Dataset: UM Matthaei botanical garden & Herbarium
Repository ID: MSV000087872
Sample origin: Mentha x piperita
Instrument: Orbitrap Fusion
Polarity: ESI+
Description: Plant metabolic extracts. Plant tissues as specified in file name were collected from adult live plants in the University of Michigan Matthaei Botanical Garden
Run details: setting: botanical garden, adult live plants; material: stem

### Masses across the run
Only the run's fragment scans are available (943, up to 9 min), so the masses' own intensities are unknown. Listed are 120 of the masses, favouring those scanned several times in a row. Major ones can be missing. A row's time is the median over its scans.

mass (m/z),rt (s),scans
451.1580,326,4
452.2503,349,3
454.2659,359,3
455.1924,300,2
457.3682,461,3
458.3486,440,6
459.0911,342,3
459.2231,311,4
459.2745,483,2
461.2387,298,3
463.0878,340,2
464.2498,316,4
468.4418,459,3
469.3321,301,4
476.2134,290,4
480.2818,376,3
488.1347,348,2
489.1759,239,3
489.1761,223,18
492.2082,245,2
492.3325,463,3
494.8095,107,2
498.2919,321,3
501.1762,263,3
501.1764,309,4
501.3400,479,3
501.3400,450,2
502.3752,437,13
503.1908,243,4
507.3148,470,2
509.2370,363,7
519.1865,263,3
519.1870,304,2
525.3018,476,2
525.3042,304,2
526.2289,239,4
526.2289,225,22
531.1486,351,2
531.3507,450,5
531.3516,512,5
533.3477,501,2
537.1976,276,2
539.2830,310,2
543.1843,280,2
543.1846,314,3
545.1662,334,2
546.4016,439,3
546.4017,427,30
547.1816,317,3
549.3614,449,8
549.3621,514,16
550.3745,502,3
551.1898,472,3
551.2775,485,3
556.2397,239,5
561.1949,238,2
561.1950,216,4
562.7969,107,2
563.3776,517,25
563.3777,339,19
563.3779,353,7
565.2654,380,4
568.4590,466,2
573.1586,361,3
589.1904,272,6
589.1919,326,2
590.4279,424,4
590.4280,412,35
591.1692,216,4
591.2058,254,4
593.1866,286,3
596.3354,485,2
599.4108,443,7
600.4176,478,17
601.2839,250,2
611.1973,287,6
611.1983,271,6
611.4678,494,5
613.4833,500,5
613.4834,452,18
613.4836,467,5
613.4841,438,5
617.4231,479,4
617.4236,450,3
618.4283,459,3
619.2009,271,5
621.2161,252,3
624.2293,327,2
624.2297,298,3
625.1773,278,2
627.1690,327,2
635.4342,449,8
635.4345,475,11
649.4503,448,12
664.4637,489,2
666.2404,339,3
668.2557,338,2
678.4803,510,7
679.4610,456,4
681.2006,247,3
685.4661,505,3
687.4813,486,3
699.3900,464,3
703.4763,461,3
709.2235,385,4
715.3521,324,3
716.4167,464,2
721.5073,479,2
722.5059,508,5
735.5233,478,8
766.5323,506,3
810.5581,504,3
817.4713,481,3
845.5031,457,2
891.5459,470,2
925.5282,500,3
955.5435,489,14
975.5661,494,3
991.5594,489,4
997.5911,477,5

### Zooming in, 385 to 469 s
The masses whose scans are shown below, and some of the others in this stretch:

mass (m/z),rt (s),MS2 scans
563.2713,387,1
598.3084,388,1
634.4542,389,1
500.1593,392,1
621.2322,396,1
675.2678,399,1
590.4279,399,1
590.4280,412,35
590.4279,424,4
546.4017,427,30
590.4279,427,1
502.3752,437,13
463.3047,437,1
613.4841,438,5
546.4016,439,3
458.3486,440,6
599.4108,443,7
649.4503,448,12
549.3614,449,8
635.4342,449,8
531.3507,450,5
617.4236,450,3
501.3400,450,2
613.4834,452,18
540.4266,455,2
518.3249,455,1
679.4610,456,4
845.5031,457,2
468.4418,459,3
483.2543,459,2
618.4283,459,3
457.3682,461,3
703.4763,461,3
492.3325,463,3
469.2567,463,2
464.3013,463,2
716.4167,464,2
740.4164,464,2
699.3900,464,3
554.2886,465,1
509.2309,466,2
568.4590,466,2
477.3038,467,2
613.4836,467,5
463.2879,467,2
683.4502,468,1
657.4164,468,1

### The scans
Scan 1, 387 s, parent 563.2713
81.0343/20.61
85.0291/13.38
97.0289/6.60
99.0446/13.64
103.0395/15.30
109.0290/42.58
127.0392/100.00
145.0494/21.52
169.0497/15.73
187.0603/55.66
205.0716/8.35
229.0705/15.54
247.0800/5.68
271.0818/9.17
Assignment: Tentative composition C26H43O13+. Estimated probability 0.63.

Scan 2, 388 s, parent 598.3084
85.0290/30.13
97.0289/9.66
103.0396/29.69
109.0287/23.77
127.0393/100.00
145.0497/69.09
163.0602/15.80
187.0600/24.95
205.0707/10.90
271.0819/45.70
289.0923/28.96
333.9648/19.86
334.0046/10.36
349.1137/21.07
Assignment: Likely formula C26H44O14 ([M+NH4]+, ion C26H48NO14+). Estimated probability 0.96.

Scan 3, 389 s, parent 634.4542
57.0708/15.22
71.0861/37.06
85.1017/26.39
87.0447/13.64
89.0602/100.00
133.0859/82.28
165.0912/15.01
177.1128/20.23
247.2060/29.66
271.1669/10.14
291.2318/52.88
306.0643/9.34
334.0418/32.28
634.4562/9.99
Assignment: Formula C33H60O10, ion [M+NH4]+. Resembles Nonoxynol-9 (CCCCCCCCCc1ccc(OCCOCCOCCOCCOCCOCCOCCOCCOCCO)cc1) but not peak for peak; possibly an isomer. Belongs to Benzenoids > Phenol ethers.

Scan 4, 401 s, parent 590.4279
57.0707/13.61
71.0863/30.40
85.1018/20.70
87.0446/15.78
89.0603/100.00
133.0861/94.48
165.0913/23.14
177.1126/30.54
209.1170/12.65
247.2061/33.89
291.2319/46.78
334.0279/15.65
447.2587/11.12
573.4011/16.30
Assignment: Neutral losses: NH3 to 573.4011. Tentatively CCCCCCCCCc1ccc(OCCOCCOCCOCCOCCOCCOCCOCCO)cc1 or a related isomer (C31H56O9, [M+NH4]+). Estimated probability 0.53. Likely class: Phenol ethers.
Ranked candidates for C31H56O9 [M+NH4]+:
CCCCCCCCCc1ccc(OCCOCCOCCOCCOCCOCCOCCOCCO)cc1 0.42
CCCCCCC(C)(C)c1ccc(OCCOCCOCCOCCOCCOCCOCCOCCO)cc1 0.07
CCC(C)CCC(CC)c1ccc(OCCOCCOCCOCCOCCOCCOCCOCCO)cc1 0.03
not listed 0.48

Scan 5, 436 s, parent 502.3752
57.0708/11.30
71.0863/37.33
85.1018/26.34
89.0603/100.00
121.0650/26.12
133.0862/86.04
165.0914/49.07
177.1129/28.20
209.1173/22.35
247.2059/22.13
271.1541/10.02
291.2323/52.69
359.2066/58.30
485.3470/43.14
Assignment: Likely formula C27H48O7 ([M+NH4]+, ion C27H52NO7+). Estimated probability 0.98. Likely class: Benzene and substituted derivatives.
Ranked candidates for C27H48O7 [M+NH4]+:
CCCCCCC(C)(C)c1ccc(OCCOCCOCCOCCOCCOCCO)cc1 0.21
CCCCCCCCCc1ccc(OCCOCCOCCOCCOCCOCCO)cc1 0.14
not listed 0.65

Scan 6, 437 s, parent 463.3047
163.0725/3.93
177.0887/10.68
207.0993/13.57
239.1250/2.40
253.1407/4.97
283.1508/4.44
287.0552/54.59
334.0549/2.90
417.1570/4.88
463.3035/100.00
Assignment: Tentative composition C25H44NaO6+. This ion alone may not settle the call.

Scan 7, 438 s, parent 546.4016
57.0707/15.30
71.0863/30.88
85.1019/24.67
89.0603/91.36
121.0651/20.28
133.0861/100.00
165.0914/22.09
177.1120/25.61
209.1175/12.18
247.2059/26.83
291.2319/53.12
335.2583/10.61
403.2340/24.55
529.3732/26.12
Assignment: Tentatively CCCCCCCCCc1ccc(OCCOCCOCCOCCOCCOCCOCCO)cc1 or a related isomer (C29H52O8, [M+NH4]+). Estimated probability 0.52. Likely class: Benzene and substituted derivatives.
Ranked candidates for C29H52O8 [M+NH4]+:
CCCCCCCCCc1ccc(OCCOCCOCCOCCOCCOCCOCCO)cc1 0.22
CCCCCCC(C)(C)c1ccc(OCCOCCOCCOCCOCCOCCOCCO)cc1 0.18
not listed 0.60

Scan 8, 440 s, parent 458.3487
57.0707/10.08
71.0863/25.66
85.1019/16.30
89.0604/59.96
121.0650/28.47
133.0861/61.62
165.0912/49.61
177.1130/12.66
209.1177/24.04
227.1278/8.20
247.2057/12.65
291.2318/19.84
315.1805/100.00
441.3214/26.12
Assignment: Likely formula C25H44O6 ([M+NH4]+, ion C25H48NO6+). Estimated probability 0.98. Likely class: Benzene and substituted derivatives.
Ranked candidates for C25H44O6 [M+NH4]+:
CCCCCCC(C)(C)c1ccc(OCCOCCOCCOCCOCCO)cc1 0.28
CCCCCCCCCc1ccc(OCCOCCOCCOCCOCCO)cc1 0.14
not listed 0.58

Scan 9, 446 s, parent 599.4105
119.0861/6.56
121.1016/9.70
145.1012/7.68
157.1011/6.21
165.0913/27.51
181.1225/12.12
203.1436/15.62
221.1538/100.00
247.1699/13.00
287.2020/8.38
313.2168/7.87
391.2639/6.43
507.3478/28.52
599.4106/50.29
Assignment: Assigned ions: 507.3478 C33H47O4+, 247.1699 C16H23O2+, 221.1538 C14H21O2+, 203.1436 C14H19O+, 181.1225 C11H17O2+, 165.0913 C10H13O2+. Tentative composition C40H55O4+. Estimated probability 0.81.

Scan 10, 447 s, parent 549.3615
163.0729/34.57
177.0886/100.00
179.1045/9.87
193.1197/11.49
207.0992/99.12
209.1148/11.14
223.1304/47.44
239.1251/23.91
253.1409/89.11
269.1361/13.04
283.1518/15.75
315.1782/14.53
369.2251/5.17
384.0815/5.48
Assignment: Tentative formulas, best first: C26H54NaO10+, score 0.20. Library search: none.

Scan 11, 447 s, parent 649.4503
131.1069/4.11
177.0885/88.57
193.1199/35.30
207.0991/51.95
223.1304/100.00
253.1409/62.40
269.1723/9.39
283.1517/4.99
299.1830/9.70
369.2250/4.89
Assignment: Formula: undetermined. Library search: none.

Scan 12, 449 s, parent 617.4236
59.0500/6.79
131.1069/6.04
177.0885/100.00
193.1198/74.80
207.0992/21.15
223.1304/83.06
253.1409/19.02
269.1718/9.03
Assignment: Fragments with one fitting formula: 131.1069 C7H15O2+. Formula: undetermined. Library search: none.

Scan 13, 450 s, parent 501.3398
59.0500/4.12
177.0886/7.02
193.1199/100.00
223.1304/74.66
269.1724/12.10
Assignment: Tentative formulas, best first: C25H50NaO8+, score 0.22. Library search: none.

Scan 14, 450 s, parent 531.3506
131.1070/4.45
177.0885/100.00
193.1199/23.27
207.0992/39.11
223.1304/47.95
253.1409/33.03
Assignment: Tentative formulas, best first: C26H52NaO9+, score 0.37. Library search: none.

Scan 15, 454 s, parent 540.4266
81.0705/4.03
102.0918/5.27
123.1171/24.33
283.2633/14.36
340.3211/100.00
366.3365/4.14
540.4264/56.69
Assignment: Fragment formulas: 366.3365 C23H44NO2+, 340.3211 C21H42NO2+, 283.2633 C18H35O2+, 123.1171 C9H15+, 102.0918 C5H12NO+, 81.0705 C6H9+. Ion formula C31H58NO6+; adduct and structure open. Estimated probability 0.99. Likely class: Fatty Acyls.

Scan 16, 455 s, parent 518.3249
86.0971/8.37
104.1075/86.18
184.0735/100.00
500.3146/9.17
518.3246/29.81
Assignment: Fragments are those of a lysophosphatidylcholine. Mass fits LPC 18:3, C26H48NO7P, as [M+H]+.

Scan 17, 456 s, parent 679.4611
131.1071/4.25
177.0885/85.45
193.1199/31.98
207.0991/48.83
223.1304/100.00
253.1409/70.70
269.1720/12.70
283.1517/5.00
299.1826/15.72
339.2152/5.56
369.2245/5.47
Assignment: Likely PPG (11), CC(O)COC(C)COC(C)COC(C)COC(C)COC(C)COC(C)COC(C)COC(C)COC(C)COC(C)CO (C33H68O12, [M+Na]+). This ion alone may not settle the call. Estimated probability 0.76.

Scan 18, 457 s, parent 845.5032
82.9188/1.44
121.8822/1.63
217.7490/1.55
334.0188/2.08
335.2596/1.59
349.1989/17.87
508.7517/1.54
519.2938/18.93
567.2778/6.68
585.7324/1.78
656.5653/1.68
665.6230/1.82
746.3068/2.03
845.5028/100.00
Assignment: Assigned ions: 567.2778 C27H44NaO11+, 519.2938 C27H44NaO8+, 349.1989 C18H30NaO5+, 335.2596 C21H35O3+. Tentative composition C45H74NaO13+. Estimated probability 0.81.

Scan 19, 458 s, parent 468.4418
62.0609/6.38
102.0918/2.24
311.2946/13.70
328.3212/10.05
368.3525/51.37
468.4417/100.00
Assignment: Assigned ions: 368.3525 C23H46NO2+, 328.3212 C20H42NO2+, 311.2946 C20H39O2+, 102.0918 C5H12NO+, 62.0609 C2H8NO+. [M+H]+ of C29H57NO3; probably CCCCCCCCCCCCCCCCCC(=O)OCCN1C(C)(C)CC(O)CC1(C)C or a near isomer. Estimated probability 0.71. Likely class: Fatty Acyls.

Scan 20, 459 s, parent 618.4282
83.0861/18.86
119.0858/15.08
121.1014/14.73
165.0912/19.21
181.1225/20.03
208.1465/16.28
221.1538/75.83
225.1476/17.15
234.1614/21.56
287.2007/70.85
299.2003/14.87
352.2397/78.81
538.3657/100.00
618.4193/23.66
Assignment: Fragments with one fitting formula: 121.1014 C9H13+, 119.0858 C9H11+, 83.0861 C6H11+. Tentative formulas, best first: C36H61NO5P+, score 0.18. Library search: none.

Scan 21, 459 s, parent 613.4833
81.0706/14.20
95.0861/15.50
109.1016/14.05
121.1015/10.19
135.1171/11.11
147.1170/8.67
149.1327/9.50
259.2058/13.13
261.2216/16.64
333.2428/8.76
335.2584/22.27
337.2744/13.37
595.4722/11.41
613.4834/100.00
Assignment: Likely formula C39H64O5 ([M+H]+, ion C39H65O5+). Estimated probability 0.98. Likely class: Glycerolipids.

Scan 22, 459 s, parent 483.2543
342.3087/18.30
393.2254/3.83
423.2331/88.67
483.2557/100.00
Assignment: Neutral losses: C2H4O2 to 423.2331. Tentative formulas, best first: C32H35O4+, score 0.23. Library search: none.

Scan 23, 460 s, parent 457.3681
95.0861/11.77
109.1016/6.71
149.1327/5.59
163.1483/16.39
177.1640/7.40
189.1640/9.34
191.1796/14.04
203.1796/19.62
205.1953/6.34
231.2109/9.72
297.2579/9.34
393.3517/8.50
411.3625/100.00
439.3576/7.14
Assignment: Assigned product ions: 411.3625 C29H47O+, 203.1796 C15H23+, 163.1483 C12H19+. Likely formula C30H48O3 ([M+H]+, ion C30H49O3+). Estimated probability 0.95. Likely class: Prenol lipids.

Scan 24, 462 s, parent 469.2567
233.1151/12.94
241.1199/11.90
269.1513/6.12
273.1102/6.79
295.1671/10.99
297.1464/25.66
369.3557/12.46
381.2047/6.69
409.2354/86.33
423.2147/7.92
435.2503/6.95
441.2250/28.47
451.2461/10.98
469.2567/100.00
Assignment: Likely formula C26H38O6 ([M+Na]+, ion C26H38NaO6+). Estimated probability 0.93.

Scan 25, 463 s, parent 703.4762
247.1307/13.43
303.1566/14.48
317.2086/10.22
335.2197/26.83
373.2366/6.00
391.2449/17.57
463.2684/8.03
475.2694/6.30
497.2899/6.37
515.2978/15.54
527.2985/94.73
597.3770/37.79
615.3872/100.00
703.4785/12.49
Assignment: Formula: undetermined. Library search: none.

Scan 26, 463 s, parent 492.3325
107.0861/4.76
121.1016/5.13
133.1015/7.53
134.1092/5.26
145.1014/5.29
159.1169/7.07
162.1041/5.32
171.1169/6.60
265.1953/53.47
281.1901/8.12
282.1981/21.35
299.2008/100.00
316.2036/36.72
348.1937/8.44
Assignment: Tentative composition C28H46NO6+. Estimated probability 0.63.

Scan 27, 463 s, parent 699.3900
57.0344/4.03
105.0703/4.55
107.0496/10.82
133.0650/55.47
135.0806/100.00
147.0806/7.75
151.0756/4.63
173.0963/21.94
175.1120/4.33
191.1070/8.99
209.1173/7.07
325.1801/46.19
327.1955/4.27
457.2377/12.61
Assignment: Tentatively CCCCOCC(O)COc1ccc(C(C)(C)c2ccc(OCC(O)COc3ccc(C(C)(C)c4ccc(OCC5CO5)cc4)cc3)cc2)cc1 or a related isomer (C43H54O8, [M+H]+). Estimated probability 0.52. Likely class: Benzene and substituted derivatives.
Ranked candidates for C43H54O8 [M+H]+:
CCCCOCC(O)COc1ccc(C(C)(C)c2ccc(OCC(O)COc3ccc(C(C)(C)c4ccc(OCC5CO5)cc4)cc3)cc2)cc1 0.40
CC(C)COCC(O)COc1ccc(C(C)(C)c2ccc(OCC(O)COc3ccc(C(C)(C)c4ccc(OCC5CO5)cc4)cc3)cc2)cc1 0.12
not listed 0.48

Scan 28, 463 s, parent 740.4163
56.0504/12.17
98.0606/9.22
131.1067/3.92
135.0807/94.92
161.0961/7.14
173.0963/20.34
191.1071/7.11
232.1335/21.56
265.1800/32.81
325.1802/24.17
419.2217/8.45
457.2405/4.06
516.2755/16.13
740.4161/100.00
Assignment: Fragments: 516.2755 C32H38NO5+, 325.1802 C21H25O3+, 265.1800 C16H25O3+, 232.1335 C14H18NO2+, 173.0963 C12H13O+, 135.0807 C9H11O+. Tentative composition C45H58NO8+. Estimated probability 0.59.

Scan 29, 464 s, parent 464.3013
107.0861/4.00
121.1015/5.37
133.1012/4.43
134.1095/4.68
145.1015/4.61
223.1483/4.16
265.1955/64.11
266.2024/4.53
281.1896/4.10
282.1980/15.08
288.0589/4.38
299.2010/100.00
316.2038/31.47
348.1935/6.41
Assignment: Elutes with scan 24, and together they fit one molecule, C26H38O6, as [M+Na]+ there and [M+NH4]+ here. That would make the ion C26H42NO6+.

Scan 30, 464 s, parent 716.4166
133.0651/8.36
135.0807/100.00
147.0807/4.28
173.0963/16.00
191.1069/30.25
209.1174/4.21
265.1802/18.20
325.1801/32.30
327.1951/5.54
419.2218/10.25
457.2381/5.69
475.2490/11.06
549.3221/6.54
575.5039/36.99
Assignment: Comes out with scan 27, and together they fit one molecule, C43H54O8, as [M+H]+ there and [M+NH4]+ here. Assigned ions: 475.2490 C30H35O5+, 325.1801 C21H25O3+, 265.1802 C16H25O3+, 191.1069 C12H15O2+, 173.0963 C12H13O+, 135.0807 C9H11O+. Tentatively CCCCOCC(O)COc1ccc(C(C)(C)c2ccc(OCC(O)COc3ccc(C(C)(C)c4ccc(OCC5CO5)cc4)cc3)cc2)cc1 or a related isomer (C43H54O8, [M+NH4]+). Estimated probability 0.51. Likely class: Benzene and substituted derivatives.
Ranked candidates for C43H54O8 [M+NH4]+:
CCCCOCC(O)COc1ccc(C(C)(C)c2ccc(OCC(O)COc3ccc(C(C)(C)c4ccc(OCC5CO5)cc4)cc3)cc2)cc1 0.37
CC(C)COCC(O)COc1ccc(C(C)(C)c2ccc(OCC(O)COc3ccc(C(C)(C)c4ccc(OCC5CO5)cc4)cc3)cc2)cc1 0.15
not listed 0.48

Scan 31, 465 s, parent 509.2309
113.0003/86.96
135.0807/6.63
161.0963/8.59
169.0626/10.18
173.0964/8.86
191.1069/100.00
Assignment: Tentative composition C26H38O8P+. Estimated probability 0.57.

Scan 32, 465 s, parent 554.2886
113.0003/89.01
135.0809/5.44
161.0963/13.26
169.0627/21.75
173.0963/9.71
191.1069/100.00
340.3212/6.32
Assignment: Tentative composition C28H45NO8P+. Estimated probability 0.54.

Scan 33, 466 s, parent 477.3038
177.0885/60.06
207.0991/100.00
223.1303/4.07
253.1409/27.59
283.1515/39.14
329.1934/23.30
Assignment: Formula: undetermined. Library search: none.

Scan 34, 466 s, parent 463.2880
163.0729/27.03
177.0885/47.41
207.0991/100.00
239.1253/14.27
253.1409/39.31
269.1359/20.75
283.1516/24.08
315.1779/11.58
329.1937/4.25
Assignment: Assigned ions: 207.0991 C8H11N6O+, 177.0885 C7H9N6+. Tentative composition C19H39N6O7+. Estimated probability 0.58.

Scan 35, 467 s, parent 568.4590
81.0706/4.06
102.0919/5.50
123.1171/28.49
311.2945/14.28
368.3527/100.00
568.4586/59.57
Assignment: Peaks explained: 368.3527 C23H46NO2+, 311.2945 C20H39O2+, 123.1171 C9H15+, 102.0919 C5H12NO+, 81.0706 C6H9+. Likely formula C33H61NO6 ([M+H]+, ion C33H62NO6+). Estimated probability 0.96. Likely class: Fatty Acyls.
Ranked candidates for C33H61NO6 [M+H]+:
CCCCCCCCCCCCCCCCCC(=O)OCCN1C(C)(C)CC(OC(=O)CCC(=O)O)CC1(C)C (in silico) 0.22
not listed 0.78

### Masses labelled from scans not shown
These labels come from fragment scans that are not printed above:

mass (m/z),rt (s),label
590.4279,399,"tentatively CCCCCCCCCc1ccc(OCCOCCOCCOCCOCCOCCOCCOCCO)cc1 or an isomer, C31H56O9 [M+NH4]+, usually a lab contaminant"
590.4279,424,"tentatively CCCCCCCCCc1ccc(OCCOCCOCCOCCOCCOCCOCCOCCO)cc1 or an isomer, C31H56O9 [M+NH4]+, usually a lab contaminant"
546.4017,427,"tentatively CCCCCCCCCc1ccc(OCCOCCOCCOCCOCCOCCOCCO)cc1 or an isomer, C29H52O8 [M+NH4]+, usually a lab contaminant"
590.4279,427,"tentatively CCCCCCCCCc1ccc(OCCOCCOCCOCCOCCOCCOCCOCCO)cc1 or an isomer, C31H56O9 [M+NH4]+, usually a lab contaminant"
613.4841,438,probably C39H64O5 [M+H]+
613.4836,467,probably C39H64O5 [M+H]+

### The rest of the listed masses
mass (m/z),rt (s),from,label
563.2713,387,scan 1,tentatively C26H43O13+
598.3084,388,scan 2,probably C26H44O14 [M+NH4]+
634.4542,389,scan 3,"tentatively Nonoxynol-9 or an isomer, C33H60O10 [M+NH4]+, usually a lab contaminant"
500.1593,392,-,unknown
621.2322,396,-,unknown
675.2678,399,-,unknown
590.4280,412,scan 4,"tentatively CCCCCCCCCc1ccc(OCCOCCOCCOCCOCCOCCOCCOCCO)cc1 or an isomer, C31H56O9 [M+NH4]+, usually a lab contaminant"
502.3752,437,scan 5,probably C27H48O7 [M+NH4]+
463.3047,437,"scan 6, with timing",probably [M+Na]+ of the molecule that gives 458.3486 (C25H44O6)
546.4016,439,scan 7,"tentatively CCCCCCCCCc1ccc(OCCOCCOCCOCCOCCOCCOCCO)cc1 or an isomer, C29H52O8 [M+NH4]+, usually a lab contaminant"
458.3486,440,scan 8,probably C25H44O6 [M+NH4]+
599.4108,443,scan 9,tentatively C40H55O4+
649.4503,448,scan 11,unknown
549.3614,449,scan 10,unknown
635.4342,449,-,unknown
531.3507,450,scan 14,unknown
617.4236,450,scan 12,unknown
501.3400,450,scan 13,unknown
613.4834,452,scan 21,probably C39H64O5 [M+H]+
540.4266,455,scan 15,C31H58NO6+
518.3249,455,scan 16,"LPC 18:3, C26H48NO7P [M+H]+"
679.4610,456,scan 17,"likely PPG (11), C33H68O12 [M+Na]+, usually a lab contaminant"
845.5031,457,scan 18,tentatively C45H74NaO13+
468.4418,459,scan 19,"likely CCCCCCCCCCCCCCCCCC(=O)OCCN1C(C)(C)CC(O)CC1(C)C or an isomer, C29H57NO3 [M+H]+, usually a lab contaminant"
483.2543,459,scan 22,unknown
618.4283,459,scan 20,unknown
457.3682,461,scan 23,probably C30H48O3 [M+H]+
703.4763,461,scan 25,unknown
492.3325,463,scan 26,tentatively C28H46NO6+
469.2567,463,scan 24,probably C26H38O6 [M+Na]+
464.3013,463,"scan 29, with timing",probably [M+NH4]+ of the molecule that gives 469.2567 (C26H38O6)
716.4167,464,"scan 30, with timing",probably [M+NH4]+ of the molecule that gives 699.3900 (C43H54O8)
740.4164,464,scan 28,tentatively C45H58NO8+
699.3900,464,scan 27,"tentatively CCCCOCC(O)COc1ccc(C(C)(C)c2ccc(OCC(O)COc3ccc(C(C)(C)c4ccc(OCC5CO5)cc4)cc3)cc2)cc1 or an isomer, C43H54O8 [M+H]+"
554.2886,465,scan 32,tentatively C28H45NO8P+
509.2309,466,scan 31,tentatively C26H38O8P+
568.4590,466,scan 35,probably C33H61NO6 [M+H]+
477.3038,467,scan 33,unknown
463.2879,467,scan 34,tentatively C19H39N6O7+
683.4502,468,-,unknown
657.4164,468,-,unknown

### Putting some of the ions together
- At 440 s, 2 masses probably come from one molecule, C25H44O6: 458.3486 [M+NH4]+ and 463.3047 [M+Na]+.
- At 463 s, 2 masses probably come from one molecule, C26H38O6: 469.2567 [M+Na]+ and 464.3013 [M+NH4]+.
- At 464 s, 2 masses probably come from one molecule, tentatively CCCCOCC(O)COc1ccc(C(C)(C)c2ccc(OCC(O)COc3ccc(C(C)(C)c4ccc(OCC5CO5)cc4)cc3)cc2)cc1 or an isomer (C43H54O8): 699.3900 [M+H]+ and 716.4167 [M+NH4]+.